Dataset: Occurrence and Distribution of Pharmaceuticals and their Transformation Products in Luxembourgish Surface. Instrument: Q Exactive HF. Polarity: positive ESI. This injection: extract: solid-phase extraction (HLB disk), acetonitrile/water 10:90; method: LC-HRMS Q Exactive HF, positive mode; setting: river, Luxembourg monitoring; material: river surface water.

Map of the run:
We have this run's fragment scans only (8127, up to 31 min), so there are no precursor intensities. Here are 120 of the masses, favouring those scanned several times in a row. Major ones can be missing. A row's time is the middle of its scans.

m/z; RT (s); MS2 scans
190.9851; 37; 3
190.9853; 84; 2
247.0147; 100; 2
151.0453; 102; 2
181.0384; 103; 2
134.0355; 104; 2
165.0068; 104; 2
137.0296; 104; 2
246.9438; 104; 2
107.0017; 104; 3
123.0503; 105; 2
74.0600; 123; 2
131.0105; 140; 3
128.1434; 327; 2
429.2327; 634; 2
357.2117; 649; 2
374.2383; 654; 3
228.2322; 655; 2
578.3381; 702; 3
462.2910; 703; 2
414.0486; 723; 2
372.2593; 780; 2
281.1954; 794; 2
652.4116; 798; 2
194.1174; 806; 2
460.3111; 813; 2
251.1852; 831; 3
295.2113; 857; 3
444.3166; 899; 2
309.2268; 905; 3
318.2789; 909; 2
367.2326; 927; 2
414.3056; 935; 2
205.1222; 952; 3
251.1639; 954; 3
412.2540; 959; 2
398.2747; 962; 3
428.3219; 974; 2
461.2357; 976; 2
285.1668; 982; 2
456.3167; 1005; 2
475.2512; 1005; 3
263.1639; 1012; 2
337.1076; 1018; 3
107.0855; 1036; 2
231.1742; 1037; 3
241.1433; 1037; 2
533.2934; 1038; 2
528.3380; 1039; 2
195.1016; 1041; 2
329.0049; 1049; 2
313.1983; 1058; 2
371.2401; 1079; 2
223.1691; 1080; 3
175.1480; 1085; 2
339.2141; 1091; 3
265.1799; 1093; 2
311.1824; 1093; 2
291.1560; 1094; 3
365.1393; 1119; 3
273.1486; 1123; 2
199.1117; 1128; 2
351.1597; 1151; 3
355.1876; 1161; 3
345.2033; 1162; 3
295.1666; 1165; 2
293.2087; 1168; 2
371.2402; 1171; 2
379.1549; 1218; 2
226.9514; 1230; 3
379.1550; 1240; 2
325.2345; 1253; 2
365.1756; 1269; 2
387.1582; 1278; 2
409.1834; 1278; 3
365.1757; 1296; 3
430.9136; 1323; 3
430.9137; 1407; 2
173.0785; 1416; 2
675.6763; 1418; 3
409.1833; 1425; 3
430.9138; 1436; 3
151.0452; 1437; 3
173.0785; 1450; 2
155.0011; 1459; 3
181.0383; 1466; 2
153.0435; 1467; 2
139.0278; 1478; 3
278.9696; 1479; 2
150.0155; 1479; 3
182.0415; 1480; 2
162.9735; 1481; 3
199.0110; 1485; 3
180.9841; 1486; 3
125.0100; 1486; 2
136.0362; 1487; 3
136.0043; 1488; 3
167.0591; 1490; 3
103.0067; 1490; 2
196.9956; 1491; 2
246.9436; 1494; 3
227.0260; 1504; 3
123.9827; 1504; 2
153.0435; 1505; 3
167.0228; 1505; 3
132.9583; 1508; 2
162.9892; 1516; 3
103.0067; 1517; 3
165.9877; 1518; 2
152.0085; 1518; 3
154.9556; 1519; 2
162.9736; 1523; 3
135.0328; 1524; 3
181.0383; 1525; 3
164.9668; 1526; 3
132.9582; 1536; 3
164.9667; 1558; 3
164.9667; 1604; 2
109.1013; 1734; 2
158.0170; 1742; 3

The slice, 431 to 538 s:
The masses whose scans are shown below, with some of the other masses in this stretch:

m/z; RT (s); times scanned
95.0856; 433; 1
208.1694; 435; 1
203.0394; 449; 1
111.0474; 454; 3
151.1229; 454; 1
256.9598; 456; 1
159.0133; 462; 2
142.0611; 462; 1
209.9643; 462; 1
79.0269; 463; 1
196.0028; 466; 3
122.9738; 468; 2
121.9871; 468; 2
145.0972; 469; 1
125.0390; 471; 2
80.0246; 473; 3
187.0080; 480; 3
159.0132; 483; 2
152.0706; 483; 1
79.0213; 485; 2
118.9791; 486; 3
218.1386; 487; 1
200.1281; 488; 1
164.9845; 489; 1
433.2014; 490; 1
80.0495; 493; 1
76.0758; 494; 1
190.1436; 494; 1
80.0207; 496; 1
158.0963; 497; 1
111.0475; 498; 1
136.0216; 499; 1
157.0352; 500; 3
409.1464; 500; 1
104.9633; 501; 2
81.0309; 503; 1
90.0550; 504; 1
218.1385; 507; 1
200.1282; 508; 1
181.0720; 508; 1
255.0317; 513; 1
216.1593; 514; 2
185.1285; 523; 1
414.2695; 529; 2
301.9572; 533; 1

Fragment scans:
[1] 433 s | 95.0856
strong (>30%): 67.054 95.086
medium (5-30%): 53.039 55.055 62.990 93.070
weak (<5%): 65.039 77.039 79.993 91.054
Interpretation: The ion is C7H11+.
Peak assignments: 53.039 C4H5+ (C3H6 lost); 55.055 C4H7+ (C3H4 lost); 65.039 C5H5+ (C2H6 lost); 67.054 C5H7+ (C2H4 lost); 95.086 C7H11+ precursor

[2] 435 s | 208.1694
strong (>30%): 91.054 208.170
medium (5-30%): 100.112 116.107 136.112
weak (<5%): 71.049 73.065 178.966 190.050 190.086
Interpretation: The ion is C13H22NO+.
Peak assignments: 73.065 C4H9O+; 91.054 C7H7+; 100.112 C6H14N+; 116.107 C6H14NO+ (C7H8 lost); 136.112 C9H14N+ (C4H8O lost); 208.170 C13H22NO+ precursor
Structure candidates for C13H22NO [M]+, most likely first: C[N+](C)(CCCCO)Cc1ccccc1 (in silico) 0.14; CCC(O)C[N+](C)(C)Cc1ccccc1 (in silico) 0.08; none of these 0.78

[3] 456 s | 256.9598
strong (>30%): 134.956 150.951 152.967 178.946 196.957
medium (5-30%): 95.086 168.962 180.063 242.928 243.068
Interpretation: Likely inorganic or metal-containing ion.

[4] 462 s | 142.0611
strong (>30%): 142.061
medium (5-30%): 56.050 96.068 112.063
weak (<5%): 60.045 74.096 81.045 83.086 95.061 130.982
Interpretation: Putatively dimetridazole (C5H7N3O2, [M+H]+): Cc1ncc([N+](=O)[O-])n1C.
Peak assignments: 56.050 C3H6N+ (C2H2N2O2 lost); 81.045 C4H5N2+ (CH3NO2 lost); 142.061 C5H8N3O2+ precursor

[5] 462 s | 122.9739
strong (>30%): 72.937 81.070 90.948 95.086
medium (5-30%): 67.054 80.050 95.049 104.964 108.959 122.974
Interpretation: Mass differences fit H2O to 104.964, CH4O to 90.948. No confident formula. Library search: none.

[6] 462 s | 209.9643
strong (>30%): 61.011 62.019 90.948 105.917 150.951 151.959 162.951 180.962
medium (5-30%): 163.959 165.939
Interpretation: Likely inorganic or metal-containing ion.

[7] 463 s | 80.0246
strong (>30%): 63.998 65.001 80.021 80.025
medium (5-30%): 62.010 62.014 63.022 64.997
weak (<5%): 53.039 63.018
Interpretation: The ion is C2H7OS+. What was isolated is the M+1 isotope of that ion.

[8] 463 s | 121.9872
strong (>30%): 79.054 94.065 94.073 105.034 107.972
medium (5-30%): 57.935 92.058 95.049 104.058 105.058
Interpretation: No confident formula. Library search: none.

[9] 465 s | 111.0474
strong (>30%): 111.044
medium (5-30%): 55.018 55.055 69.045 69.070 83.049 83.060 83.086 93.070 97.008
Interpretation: No confident formula. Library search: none.

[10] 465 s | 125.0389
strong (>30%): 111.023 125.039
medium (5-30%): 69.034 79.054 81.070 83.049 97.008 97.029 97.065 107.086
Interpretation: Mass differences fit C2H4 to 97.008. No confident formula. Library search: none.

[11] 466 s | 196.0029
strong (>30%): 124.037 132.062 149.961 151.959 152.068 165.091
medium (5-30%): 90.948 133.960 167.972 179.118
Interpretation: Likely inorganic or metal-containing ion. A better scan would help confirm this.

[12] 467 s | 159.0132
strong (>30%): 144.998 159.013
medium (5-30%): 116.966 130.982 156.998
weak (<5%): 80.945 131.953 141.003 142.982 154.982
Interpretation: Mass differences fit C2H4 to 130.982, C3H6 to 116.966. No confident formula. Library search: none.

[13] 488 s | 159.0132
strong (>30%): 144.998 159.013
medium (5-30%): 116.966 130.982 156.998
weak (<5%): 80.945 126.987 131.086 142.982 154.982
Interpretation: Mass differences fit C2H4 to 130.982, C3H6 to 116.966. No confident formula. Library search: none.

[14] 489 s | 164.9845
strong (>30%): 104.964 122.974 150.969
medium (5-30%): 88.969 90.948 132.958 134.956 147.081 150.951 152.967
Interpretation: Likely inorganic or metal-containing ion.

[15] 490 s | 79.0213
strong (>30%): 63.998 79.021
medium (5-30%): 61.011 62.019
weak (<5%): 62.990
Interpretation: C2H6OS, seen as [M+H]+; assigned to Dimethyl sulfoxide, C[S+](C)[O-].
Peak assignments: 61.011 C2H5S+ (H2O lost); 79.021 C2H7OS+ precursor
Structure candidates for C2H6OS [M+H]+, most likely first: Dimethyl sulfoxide, C[S+](C)[O-] 0.90; none of these 0.10

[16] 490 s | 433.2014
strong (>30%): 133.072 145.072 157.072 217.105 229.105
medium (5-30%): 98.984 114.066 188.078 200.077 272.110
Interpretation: By mass alone: 114.066 C4H8N3O+. No confident formula. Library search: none.

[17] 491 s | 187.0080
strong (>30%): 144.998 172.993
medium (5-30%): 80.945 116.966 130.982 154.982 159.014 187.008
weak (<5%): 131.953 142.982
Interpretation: Mass differences fit CH4O to 154.982, C2H2O to 144.998. No confident formula. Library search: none.

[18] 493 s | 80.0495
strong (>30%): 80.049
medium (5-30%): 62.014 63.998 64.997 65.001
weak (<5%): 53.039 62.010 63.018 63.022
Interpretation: Tentative composition C5H6N+.

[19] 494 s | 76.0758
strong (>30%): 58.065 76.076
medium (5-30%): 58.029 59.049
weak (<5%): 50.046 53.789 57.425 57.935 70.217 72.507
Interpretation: The ion is C3H10NO+. Possibly formed in the source.
Peak assignments: 58.065 C3H8N+ (H2O lost); 59.049 C3H7O+ (NH3 lost); 76.076 C3H10NO+ precursor

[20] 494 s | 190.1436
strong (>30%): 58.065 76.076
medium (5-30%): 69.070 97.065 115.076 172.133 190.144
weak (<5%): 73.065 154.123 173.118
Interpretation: [M+H]+ of C9H19NO3; best candidate, uncertain: 6-hydroxy-N-(3-hydroxypropyl)hexanamide, O=C(CCCCCO)NCCCO.
Peak assignments: 58.065 C3H8N+; 69.070 C5H9+; 73.065 C4H9O+; 76.076 C3H10NO+; 97.065 C6H9O+; 115.076 C6H11O2+ (C3H9NO lost); 154.123 C9H16NO+ (2 H2O lost); 172.133 C9H18NO2+ (H2O lost); 190.144 C9H20NO3+ precursor
Structure candidates for C9H19NO3 [M+H]+, most likely first: 6-hydroxy-N-(3-hydroxypropyl)hexanamide, O=C(CCCCCO)NCCCO 0.68; 6-hydroxy-N-(2-hydroxypropyl)hexanamide, CC(O)CNC(=O)CCCCCO 0.09; none of these 0.23

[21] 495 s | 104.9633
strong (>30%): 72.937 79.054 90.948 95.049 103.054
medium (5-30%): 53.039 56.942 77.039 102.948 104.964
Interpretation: Probably not a sample metabolite as such: iron adduct ion, FeCH5O2+.

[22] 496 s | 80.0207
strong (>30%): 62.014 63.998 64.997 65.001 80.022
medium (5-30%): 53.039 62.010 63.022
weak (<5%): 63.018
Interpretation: Mass differences fit H2O to 62.010. No confident formula. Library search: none.

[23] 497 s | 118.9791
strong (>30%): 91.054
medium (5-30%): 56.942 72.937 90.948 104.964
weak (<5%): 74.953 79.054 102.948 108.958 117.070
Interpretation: Mass differences fit C2H4 to 90.948. No confident formula. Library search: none.

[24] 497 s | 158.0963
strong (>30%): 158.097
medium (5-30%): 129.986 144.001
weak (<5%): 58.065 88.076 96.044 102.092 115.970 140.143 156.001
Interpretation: No confident formula. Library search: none.

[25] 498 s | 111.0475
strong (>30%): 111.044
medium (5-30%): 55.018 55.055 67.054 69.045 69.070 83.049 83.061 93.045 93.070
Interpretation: No confident formula. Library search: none.

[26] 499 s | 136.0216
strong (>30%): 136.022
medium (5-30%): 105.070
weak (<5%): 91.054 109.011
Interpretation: Tentative composition C7H6NS+. A better scan would help confirm this.

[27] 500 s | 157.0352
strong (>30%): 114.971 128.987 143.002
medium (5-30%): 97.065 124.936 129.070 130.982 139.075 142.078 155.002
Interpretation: Tentative composition C4H13O2S2+. Another ion of the same compound would help confirm this.

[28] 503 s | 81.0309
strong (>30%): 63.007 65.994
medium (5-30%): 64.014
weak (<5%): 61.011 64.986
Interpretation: Tentative composition C3H6NaO+. Another ion of the same compound would help confirm this.

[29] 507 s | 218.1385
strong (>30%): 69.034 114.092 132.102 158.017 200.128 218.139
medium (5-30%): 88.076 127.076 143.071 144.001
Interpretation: The ion is C10H20NO4+.
Peak assignments: 69.034 C4H5O+; 88.076 C4H10NO+; 114.092 C6H12NO+; 127.076 C7H11O2+ (C3H9NO2 lost); 132.102 C6H14NO2+ (C4H6O2 lost); 143.071 C7H11O3+ (C3H9NO lost); 200.128 C10H18NO3+ (H2O lost); 218.139 C10H20NO4+ precursor

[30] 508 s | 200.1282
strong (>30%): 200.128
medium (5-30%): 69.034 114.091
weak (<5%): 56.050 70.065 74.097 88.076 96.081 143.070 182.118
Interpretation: The ion is C10H18NO3+.
Peak assignments: 56.050 C3H6N+; 69.034 C4H5O+; 70.065 C4H8N+; 74.097 C4H12N+; 88.076 C4H10NO+; 96.081 C6H10N+; 114.091 C6H12NO+ (C4H6O2 lost); 143.070 C7H11O3+ (C3H7N lost); 182.118 C10H16NO2+ (H2O lost); 200.128 C10H18NO3+ precursor

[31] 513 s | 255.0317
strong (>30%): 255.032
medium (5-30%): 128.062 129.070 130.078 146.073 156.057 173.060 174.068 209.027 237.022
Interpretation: The ion is C11H11O5S+.
Peak assignments: 128.062 C10H8+•; 129.070 C10H9+; 130.078 C10H10+•; 146.073 C10H10O+•; 156.057 C11H8O+•; 173.060 C11H9O2+ (H2O3S lost); 174.068 C11H10O2+•; 209.027 C10H9O3S+ (CH2O2 lost); 237.022 C11H9O4S+ (H2O lost); 255.032 C11H11O5S+ precursor

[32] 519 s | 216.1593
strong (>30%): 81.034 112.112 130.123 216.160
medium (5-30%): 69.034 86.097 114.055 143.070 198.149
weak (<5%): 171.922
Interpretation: Likely formula C11H21NO3 ([M+H]+, ion C11H22NO3+).
Peak assignments: 69.034 C4H5O+; 81.034 C5H5O+; 86.097 C5H12N+; 112.112 C7H14N+; 114.055 C5H8NO2+; 130.123 C7H16NO+ (C4H6O2 lost); 143.070 C7H11O3+ (C4H11N lost); 198.149 C11H20NO2+ (H2O lost); 216.160 C11H22NO3+ precursor
Structure candidates for C11H21NO3 [M+H]+, most likely first: [3-(butylamino)-2-hydroxypropyl] 2-methylprop-2-enoate, C=C(C)C(=O)OCC(O)CNCCCC 0.13; [3-(diethylamino)-2-hydroxypropyl] 2-methylprop-2-enoate, C=C(C)C(=O)OCC(O)CN(CC)CC 0.04; none of these 0.83

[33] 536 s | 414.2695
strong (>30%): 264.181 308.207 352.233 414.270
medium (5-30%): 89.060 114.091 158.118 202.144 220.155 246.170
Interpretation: Likely formula C18H39NO9 ([M+H]+, ion C18H40NO9+).
Peak assignments: 89.060 C4H9O2+; 114.091 C6H12NO+; 158.118 C8H16NO2+; 202.144 C10H20NO3+; 220.155 C10H22NO4+; 264.181 C12H26NO5+; 308.207 C14H30NO6+; 352.233 C16H34NO7+ (C2H6O2 lost); 414.270 C18H40NO9+ precursor

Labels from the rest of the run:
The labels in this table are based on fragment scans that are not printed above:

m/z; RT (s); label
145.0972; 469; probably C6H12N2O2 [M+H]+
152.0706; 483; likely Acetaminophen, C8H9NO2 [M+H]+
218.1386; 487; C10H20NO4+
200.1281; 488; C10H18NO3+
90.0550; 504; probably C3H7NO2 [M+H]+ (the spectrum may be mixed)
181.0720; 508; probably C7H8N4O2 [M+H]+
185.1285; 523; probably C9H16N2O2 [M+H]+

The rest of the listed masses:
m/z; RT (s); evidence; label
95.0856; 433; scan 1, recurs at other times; C7H11+ (perhaps background, or a peak's tail)
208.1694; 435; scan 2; C13H22NO+
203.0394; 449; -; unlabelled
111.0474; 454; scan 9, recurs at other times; unlabelled (perhaps background, or a peak's tail)
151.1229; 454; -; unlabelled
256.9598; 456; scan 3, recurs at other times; probably an inorganic or metal-containing ion (perhaps background, or a peak's tail)
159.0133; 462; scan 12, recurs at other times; unlabelled (perhaps background, or a peak's tail)
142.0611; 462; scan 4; putatively dimetridazole, C5H7N3O2 [M+H]+
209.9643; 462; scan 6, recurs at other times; probably an inorganic or metal-containing ion (perhaps background, or a peak's tail)
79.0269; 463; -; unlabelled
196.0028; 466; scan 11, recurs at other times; probably an inorganic or metal-containing ion (perhaps background, or a peak's tail)
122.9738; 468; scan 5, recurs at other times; unlabelled (perhaps background, or a peak's tail)
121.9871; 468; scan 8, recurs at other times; unlabelled (perhaps background, or a peak's tail)
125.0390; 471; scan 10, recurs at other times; unlabelled (perhaps background, or a peak's tail)
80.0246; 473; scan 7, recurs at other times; perhaps an isotope peak of C2H7OS+ (perhaps background, or a peak's tail)
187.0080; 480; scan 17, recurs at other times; unlabelled (perhaps background, or a peak's tail)
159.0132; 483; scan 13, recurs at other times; unlabelled (perhaps background, or a peak's tail)
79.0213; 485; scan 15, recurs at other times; Dimethyl sulfoxide, C2H6OS [M+H]+, usually a lab contaminant (perhaps background, or a peak's tail)
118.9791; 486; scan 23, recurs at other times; unlabelled (perhaps background, or a peak's tail)
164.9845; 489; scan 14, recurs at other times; probably an inorganic or metal-containing ion (perhaps background, or a peak's tail)
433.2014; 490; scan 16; unlabelled
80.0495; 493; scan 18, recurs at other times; tentatively C5H6N+ (perhaps background, or a peak's tail)
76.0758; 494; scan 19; C3H10NO+
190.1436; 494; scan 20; tentatively 6-hydroxy-N-(3-hydroxypropyl)hexanamide, C9H19NO3 [M+H]+, usually a lab contaminant
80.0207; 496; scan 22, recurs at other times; unlabelled (perhaps background, or a peak's tail)
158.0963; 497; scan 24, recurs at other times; unlabelled (perhaps background, or a peak's tail)
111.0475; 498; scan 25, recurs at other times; unlabelled (perhaps background, or a peak's tail)
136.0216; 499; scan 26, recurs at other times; tentatively C7H6NS+ (perhaps background, or a peak's tail)
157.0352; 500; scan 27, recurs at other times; tentatively C4H13O2S2+ (perhaps background, or a peak's tail)
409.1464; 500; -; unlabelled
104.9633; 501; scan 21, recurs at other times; probably an iron adduct ion (perhaps background, or a peak's tail)
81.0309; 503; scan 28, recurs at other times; tentatively C3H6NaO+ (perhaps background, or a peak's tail)
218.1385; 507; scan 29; C10H20NO4+
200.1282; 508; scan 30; C10H18NO3+
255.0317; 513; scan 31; C11H11O5S+
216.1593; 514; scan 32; probably C11H21NO3 [M+H]+
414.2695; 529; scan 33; probably C18H39NO9 [M+H]+
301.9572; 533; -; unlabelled